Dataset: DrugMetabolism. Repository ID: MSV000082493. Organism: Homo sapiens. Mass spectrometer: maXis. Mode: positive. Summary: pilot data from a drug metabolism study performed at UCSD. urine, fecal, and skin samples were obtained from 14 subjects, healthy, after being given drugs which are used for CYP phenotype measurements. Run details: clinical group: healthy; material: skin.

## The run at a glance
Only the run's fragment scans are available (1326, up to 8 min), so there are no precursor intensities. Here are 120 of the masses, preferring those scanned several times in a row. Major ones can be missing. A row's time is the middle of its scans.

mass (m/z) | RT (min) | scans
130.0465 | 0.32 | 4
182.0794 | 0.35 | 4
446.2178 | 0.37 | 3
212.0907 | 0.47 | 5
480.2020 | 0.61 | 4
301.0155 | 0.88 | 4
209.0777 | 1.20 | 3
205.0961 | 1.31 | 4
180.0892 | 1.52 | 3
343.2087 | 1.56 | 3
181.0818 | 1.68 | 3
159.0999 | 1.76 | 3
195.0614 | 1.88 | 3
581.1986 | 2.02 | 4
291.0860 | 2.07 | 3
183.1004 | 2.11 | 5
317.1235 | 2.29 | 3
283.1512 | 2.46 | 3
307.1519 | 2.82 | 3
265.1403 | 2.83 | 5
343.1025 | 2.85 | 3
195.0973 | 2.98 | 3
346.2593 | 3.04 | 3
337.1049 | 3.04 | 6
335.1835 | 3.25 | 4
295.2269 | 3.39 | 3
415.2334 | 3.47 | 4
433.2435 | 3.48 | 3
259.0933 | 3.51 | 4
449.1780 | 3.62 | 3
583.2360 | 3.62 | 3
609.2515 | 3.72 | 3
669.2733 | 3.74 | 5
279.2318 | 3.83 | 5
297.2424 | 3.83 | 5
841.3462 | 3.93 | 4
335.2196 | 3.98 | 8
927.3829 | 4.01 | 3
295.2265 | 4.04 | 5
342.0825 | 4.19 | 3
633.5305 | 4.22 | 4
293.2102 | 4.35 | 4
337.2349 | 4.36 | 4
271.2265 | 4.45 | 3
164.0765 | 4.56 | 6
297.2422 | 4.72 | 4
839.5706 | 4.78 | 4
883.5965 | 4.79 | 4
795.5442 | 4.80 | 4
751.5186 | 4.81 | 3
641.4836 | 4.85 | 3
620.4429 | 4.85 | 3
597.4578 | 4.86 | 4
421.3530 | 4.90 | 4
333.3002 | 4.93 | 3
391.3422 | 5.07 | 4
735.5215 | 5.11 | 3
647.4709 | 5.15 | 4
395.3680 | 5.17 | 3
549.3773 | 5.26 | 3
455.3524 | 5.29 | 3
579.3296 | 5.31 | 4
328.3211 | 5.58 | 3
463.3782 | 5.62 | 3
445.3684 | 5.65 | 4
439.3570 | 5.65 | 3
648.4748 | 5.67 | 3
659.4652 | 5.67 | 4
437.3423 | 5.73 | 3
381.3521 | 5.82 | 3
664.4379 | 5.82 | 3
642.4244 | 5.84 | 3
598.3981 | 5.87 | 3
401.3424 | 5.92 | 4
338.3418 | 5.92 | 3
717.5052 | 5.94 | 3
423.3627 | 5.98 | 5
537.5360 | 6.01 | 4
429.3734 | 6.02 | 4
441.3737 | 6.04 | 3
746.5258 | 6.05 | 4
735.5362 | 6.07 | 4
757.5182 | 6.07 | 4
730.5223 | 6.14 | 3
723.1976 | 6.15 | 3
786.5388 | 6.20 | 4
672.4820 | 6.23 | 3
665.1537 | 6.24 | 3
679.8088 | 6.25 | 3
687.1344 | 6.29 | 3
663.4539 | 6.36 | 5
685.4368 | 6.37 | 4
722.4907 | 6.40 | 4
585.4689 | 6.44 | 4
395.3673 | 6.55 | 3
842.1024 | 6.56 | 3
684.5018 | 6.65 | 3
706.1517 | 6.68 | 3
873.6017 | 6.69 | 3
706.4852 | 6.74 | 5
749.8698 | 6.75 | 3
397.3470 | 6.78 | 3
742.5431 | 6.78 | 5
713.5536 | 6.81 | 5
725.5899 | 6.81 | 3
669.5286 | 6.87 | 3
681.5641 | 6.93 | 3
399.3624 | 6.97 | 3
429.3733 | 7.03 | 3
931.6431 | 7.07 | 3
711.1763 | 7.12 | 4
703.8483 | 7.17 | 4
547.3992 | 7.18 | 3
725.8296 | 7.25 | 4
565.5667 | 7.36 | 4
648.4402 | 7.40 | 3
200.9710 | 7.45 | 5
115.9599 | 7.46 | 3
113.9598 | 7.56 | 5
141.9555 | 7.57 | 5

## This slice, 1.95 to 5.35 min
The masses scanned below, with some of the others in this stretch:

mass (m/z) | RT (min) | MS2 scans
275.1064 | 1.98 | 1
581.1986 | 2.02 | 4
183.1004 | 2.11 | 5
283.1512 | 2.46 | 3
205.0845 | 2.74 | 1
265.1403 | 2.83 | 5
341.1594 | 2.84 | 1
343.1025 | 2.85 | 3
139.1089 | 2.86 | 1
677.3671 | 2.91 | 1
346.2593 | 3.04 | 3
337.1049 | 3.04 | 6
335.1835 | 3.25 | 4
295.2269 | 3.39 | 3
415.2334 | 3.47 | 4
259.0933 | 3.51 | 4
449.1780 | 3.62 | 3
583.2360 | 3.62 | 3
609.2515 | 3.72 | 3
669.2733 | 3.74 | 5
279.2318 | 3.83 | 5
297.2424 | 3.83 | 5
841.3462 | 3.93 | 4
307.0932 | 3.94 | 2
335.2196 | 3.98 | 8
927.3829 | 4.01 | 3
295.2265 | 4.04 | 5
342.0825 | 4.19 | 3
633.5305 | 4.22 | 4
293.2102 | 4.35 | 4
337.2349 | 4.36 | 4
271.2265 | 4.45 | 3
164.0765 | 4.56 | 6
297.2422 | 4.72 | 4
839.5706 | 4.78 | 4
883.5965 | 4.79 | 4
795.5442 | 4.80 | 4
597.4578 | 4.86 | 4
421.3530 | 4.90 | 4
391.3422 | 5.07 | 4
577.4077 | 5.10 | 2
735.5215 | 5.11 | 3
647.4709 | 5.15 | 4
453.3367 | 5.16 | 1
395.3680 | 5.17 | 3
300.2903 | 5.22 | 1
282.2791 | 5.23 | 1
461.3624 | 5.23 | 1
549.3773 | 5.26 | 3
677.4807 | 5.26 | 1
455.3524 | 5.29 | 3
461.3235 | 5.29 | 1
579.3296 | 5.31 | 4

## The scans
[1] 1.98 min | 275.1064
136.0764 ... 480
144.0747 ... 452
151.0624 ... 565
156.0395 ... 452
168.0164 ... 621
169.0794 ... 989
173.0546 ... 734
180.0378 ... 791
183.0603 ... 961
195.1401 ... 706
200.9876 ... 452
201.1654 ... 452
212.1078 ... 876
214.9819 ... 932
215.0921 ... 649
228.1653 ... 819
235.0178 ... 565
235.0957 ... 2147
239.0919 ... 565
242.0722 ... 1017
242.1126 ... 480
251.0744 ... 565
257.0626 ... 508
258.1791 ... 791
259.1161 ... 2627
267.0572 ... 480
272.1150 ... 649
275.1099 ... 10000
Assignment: Precursor loses HPO3 to 195.1401. Small ions: 144.0747 C5H10N3O2+.

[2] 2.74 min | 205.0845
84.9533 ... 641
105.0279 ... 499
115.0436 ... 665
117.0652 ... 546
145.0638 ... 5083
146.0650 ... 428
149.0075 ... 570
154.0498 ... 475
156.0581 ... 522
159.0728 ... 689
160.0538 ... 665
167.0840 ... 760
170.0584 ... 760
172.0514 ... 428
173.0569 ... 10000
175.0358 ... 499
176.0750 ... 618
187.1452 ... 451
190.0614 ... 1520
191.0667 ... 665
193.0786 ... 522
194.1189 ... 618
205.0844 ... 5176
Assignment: Ion formula probably C12H13O3+. May be an in-source fragment.

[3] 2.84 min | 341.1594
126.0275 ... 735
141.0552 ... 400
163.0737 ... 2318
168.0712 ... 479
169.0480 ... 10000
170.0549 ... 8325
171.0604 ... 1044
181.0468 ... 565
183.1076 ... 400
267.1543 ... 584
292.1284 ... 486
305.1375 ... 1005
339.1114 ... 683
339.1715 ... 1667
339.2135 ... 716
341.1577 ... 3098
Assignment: Ion C17H25O7+, likely [M+H]+ of C17H24O7; structure open.
Annotated peaks:
141.0552 C7H9O3+
163.0737 C10H11O2+
169.0480 C8H9O4+
181.0468 C9H9O4+
305.1375 C17H21O5+ (loss of 2 H2O)
341.1577 precursor

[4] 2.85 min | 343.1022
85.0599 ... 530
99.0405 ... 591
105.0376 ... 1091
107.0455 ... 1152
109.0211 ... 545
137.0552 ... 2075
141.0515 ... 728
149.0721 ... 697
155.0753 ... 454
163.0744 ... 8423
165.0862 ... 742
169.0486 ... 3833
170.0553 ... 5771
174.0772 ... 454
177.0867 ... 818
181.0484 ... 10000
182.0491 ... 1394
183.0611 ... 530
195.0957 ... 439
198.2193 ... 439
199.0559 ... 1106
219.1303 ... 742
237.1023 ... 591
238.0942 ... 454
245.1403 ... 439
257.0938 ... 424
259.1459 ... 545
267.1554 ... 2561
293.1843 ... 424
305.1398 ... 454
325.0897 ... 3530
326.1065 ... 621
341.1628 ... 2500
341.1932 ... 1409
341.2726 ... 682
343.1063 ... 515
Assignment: Ion formula probably C15H19O9+. A better scan would help confirm this.
Annotated peaks:
163.0744 C10H11O2+
169.0486 C8H9O4+
181.0484 C9H9O4+
325.0897 C15H17O8+ (loss of H2O)

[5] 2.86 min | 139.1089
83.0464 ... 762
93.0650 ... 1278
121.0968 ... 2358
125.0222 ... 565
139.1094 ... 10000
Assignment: Ion C7H16NaO+, likely [M+Na]+ of C7H16O; structure open. A better scan would help confirm this.
Candidates for C7H16O [M+Na]+, with the chance of each:
2-Heptanol, CCCCCC(C)O 0.26
1-Heptanol, CCCCCCCO 0.05
3-Heptanol, CCCCC(O)CC 0.03
not listed 0.66
Annotated peaks:
83.0464 C3H8NaO+ (loss of C4H8)
139.1094 precursor

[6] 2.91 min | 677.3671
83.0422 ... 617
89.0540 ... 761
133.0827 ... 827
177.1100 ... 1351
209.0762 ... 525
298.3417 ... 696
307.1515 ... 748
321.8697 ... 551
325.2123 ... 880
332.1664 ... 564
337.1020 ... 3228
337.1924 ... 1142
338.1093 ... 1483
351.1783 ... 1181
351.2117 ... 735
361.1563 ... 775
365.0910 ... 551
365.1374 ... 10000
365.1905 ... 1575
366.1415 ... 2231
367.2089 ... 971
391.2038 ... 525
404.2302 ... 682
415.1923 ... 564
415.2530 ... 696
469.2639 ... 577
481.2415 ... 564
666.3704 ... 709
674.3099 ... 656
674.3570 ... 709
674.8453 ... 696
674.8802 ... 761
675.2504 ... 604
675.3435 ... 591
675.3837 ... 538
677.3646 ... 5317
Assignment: Formula candidates: C40H53O9+, score 0.14.

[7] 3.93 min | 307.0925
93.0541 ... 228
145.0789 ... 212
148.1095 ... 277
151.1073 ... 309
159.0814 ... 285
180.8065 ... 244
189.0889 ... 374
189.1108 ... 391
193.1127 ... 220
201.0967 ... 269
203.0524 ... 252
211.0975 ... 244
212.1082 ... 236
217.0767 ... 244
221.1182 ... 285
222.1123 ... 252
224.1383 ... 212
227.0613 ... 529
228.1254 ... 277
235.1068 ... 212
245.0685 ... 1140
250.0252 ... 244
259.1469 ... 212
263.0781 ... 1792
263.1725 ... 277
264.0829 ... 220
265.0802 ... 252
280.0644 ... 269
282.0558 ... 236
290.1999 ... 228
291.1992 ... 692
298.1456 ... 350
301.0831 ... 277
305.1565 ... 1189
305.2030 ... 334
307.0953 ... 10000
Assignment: Precursor loses C2H2O to 265.0802. Small ions: 93.0541 C3H9O3+.

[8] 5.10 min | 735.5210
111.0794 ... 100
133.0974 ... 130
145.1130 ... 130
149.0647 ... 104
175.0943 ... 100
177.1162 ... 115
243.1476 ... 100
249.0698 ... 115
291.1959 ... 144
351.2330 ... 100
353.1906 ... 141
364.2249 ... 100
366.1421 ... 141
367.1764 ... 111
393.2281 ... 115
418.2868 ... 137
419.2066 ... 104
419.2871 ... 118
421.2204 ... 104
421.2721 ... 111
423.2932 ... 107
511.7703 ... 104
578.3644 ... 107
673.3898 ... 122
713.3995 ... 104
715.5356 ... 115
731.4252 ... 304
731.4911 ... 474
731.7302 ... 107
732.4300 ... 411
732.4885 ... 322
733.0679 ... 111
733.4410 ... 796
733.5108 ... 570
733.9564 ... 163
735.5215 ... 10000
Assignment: Ion formula probably C37H76NaO12+. Another ion of the same compound would help confirm this.

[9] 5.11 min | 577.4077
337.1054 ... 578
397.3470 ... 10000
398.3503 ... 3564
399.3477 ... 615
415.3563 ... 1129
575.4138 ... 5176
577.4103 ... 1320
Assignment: Ion formula probably C34H57O7+. A better scan would help confirm this.
Candidates for C34H56O7 [M+H]+, with the chance of each:
CC1CCC2(CC3CC4C5CCC6CC(OC7OC(CO)C(O)C(O)C7O)CCC6(C)C5CCC4(C)C3C2C)OC1 0.16
CC(C)C(C)CCC(C)C1CCC2C3CC=C4CC(OC5OC(CO)C(O)C(O)C5O)CCC4(C)C3C(=O)CC12C 0.10
not listed 0.74
Annotated peaks:
397.3470 C28H45O+
399.3477 C24H47O4+
415.3563 C28H47O2+
577.4103 precursor

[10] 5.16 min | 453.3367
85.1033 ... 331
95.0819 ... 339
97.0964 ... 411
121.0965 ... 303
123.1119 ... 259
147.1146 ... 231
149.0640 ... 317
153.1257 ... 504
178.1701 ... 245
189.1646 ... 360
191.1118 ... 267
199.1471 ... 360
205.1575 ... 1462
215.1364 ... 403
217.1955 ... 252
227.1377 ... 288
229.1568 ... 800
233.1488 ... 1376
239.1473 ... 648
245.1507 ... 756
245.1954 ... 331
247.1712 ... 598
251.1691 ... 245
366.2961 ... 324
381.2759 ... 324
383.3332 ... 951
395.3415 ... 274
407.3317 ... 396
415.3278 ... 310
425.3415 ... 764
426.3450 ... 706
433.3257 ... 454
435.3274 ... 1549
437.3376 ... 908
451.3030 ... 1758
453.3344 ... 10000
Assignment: Ion formula probably C30H45O3+.

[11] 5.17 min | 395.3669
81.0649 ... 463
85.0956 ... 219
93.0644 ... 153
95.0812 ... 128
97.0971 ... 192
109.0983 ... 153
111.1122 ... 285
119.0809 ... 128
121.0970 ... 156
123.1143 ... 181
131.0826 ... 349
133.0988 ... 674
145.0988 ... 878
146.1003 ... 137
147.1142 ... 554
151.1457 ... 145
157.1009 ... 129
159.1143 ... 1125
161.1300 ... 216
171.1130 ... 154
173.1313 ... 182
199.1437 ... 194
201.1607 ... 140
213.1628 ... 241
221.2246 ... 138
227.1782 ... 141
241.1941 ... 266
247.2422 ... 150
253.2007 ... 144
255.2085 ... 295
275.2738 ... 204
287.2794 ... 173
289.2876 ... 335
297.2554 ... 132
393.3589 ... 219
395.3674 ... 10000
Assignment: Ion formula probably C29H47+.

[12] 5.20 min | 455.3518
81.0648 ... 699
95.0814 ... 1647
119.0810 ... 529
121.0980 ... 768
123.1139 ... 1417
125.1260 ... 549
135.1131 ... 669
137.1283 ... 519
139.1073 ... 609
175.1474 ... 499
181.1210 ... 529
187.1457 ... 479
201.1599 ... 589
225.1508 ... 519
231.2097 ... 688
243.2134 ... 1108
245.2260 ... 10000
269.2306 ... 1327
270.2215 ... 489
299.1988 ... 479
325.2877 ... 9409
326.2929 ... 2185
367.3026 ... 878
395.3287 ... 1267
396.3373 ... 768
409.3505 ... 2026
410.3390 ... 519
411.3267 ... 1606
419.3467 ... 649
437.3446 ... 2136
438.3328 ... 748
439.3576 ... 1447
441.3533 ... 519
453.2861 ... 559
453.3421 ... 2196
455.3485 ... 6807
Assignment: Ion formula C30H47O3+; adduct and structure open. A better scan would help confirm this.
Annotated peaks:
175.1474 C13H19+
181.1210 C11H17O2+
187.1457 C14H19+
231.2097 C17H27+
245.2260 C18H29+
299.1988 C20H27O2+
325.2877 C24H37+
395.3287 C28H43O+ (loss of C2H4O2)
411.3267 C28H43O2+ (loss of C2H4O)

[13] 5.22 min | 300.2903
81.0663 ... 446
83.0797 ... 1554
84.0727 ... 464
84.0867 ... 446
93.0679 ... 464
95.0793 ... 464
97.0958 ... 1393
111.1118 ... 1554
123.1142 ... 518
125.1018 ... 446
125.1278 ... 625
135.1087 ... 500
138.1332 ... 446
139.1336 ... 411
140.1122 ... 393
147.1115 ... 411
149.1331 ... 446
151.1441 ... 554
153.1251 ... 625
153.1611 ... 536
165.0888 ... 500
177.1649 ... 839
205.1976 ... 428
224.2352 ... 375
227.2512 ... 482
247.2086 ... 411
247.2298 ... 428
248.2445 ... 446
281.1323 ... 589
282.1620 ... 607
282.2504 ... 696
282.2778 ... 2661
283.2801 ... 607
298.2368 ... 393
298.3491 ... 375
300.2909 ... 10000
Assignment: Ion formula probably C18H38NO2+.

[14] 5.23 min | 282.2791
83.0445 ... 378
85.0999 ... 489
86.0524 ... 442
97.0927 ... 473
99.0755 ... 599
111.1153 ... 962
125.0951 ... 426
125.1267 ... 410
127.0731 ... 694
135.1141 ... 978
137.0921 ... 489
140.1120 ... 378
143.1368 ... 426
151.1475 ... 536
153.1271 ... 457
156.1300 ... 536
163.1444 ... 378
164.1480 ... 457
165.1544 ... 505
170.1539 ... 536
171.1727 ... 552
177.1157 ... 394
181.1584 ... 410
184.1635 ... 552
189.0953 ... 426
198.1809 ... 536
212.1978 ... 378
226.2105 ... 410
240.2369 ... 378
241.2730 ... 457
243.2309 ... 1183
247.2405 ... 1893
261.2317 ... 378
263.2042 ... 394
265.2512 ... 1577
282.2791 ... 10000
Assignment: Ion formula C18H36NO+; adduct and structure open.

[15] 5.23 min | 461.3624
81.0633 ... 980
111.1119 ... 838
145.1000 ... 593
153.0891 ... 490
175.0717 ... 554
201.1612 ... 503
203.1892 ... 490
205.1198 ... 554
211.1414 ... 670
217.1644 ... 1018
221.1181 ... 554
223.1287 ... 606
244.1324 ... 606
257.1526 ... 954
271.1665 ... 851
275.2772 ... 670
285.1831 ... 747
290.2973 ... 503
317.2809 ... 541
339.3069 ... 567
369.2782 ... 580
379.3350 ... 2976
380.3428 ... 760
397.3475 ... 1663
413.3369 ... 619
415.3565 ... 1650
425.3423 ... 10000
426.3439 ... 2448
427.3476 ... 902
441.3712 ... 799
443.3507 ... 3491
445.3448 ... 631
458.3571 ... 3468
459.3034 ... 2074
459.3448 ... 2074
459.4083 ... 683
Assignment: Ion formula probably C29H49O4+.
Annotated peaks:
145.1000 C11H13+
153.0891 C9H13O2+
201.1612 C15H21+
205.1198 C13H17O2+
221.1181 C13H17O3+
317.2809 C22H37O+
379.3350 C28H43+
397.3475 C28H45O+ (loss of CH2O2 + H2O)
413.3369 C28H45O2+ (loss of CH4O2)
415.3565 C28H47O2+ (loss of CH2O2)
425.3423 C29H45O2+ (loss of 2 H2O)
443.3507 C29H47O3+ (loss of H2O)

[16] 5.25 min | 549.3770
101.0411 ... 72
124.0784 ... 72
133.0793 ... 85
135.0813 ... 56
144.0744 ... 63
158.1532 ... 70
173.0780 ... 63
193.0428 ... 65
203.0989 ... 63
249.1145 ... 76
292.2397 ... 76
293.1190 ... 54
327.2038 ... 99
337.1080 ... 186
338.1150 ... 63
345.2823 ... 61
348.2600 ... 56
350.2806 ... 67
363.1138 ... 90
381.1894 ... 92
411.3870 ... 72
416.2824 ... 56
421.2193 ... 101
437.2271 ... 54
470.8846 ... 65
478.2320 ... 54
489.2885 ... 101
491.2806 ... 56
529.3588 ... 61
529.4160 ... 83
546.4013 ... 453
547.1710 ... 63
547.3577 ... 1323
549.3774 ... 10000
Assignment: Ion formula probably C32H53O7+.

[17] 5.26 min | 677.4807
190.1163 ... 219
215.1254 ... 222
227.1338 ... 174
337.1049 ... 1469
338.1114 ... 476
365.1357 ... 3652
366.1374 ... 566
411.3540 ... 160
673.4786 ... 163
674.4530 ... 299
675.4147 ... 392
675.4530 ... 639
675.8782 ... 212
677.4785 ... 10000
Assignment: Ion formula probably C34H70NaO11+. Another ion of the same compound would help confirm this.

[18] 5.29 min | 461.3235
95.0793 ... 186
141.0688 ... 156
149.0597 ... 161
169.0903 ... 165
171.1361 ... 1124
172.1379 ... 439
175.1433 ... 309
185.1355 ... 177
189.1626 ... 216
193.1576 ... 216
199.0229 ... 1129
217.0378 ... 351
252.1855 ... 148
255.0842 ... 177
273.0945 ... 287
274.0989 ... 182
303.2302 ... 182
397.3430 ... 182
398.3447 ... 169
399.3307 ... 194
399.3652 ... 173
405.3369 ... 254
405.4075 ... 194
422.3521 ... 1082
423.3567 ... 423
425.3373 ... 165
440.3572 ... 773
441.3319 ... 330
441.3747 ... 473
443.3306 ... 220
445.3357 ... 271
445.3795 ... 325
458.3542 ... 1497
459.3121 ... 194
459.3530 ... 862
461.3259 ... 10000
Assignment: Ion formula probably C28H45O5+. A better scan would help confirm this.

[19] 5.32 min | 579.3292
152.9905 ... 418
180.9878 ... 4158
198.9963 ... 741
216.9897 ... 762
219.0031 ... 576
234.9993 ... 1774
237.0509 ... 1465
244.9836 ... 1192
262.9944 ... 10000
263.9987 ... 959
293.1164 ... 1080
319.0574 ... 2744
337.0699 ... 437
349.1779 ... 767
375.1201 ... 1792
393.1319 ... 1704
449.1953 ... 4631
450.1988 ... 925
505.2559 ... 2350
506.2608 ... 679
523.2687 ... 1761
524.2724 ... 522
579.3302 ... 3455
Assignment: Ion formula probably C28H52O10P+.
Annotated peaks:
180.9878 C4H6O6P+
216.9897 C7H6O6P+
219.0031 C7H8O6P+
237.0509 C8H14O6P+
244.9836 C8H6O7P+
337.0699 C12H18O9P+
349.1779 C16H30O6P+
393.1319 C16H26O9P+
449.1953 C20H34O9P+
505.2559 C24H42O9P+ (loss of C4H10O)
523.2687 C24H44O10P+ (loss of C4H8)
579.3302 precursor

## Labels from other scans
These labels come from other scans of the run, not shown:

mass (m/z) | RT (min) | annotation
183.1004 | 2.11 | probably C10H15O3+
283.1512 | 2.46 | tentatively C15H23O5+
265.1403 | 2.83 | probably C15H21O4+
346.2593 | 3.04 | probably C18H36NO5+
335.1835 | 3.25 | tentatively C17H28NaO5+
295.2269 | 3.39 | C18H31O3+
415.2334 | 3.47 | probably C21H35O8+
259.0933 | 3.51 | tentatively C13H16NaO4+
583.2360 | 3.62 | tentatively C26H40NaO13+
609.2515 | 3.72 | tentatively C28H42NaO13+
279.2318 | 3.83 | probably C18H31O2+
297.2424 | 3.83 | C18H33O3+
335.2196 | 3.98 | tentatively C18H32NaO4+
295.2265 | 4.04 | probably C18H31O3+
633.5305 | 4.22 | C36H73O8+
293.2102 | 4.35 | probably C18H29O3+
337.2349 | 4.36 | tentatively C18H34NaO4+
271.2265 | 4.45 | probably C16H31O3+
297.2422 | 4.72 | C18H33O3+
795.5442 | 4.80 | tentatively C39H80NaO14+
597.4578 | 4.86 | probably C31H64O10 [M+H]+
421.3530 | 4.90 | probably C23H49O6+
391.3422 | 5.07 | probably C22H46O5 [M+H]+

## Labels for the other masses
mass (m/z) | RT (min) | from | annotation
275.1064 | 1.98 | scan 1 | unlabelled
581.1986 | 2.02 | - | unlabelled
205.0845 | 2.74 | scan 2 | tentatively C12H13O3+
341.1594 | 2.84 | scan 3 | probably C17H24O7 [M+H]+
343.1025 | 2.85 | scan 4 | tentatively C15H19O9+
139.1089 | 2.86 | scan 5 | probably C7H16O [M+Na]+
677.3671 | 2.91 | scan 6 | unlabelled
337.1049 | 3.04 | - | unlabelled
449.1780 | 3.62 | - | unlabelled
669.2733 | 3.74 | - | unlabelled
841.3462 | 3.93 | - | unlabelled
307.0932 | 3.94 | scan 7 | unlabelled
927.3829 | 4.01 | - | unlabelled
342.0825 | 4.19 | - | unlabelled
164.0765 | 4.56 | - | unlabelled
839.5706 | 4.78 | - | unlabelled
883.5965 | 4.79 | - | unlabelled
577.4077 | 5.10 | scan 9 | tentatively C34H57O7+
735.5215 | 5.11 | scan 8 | tentatively C37H76NaO12+
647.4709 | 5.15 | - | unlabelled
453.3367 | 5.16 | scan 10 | tentatively C30H45O3+
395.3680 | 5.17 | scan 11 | tentatively C29H47+
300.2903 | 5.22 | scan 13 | tentatively C18H38NO2+
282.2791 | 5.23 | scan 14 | probably C18H36NO+
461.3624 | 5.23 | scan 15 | tentatively C29H49O4+
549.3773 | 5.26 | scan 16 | tentatively C32H53O7+
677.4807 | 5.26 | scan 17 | tentatively C34H70NaO11+
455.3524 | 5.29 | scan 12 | probably C30H47O3+
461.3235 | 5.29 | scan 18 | tentatively C28H45O5+
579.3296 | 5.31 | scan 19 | tentatively C28H52O10P+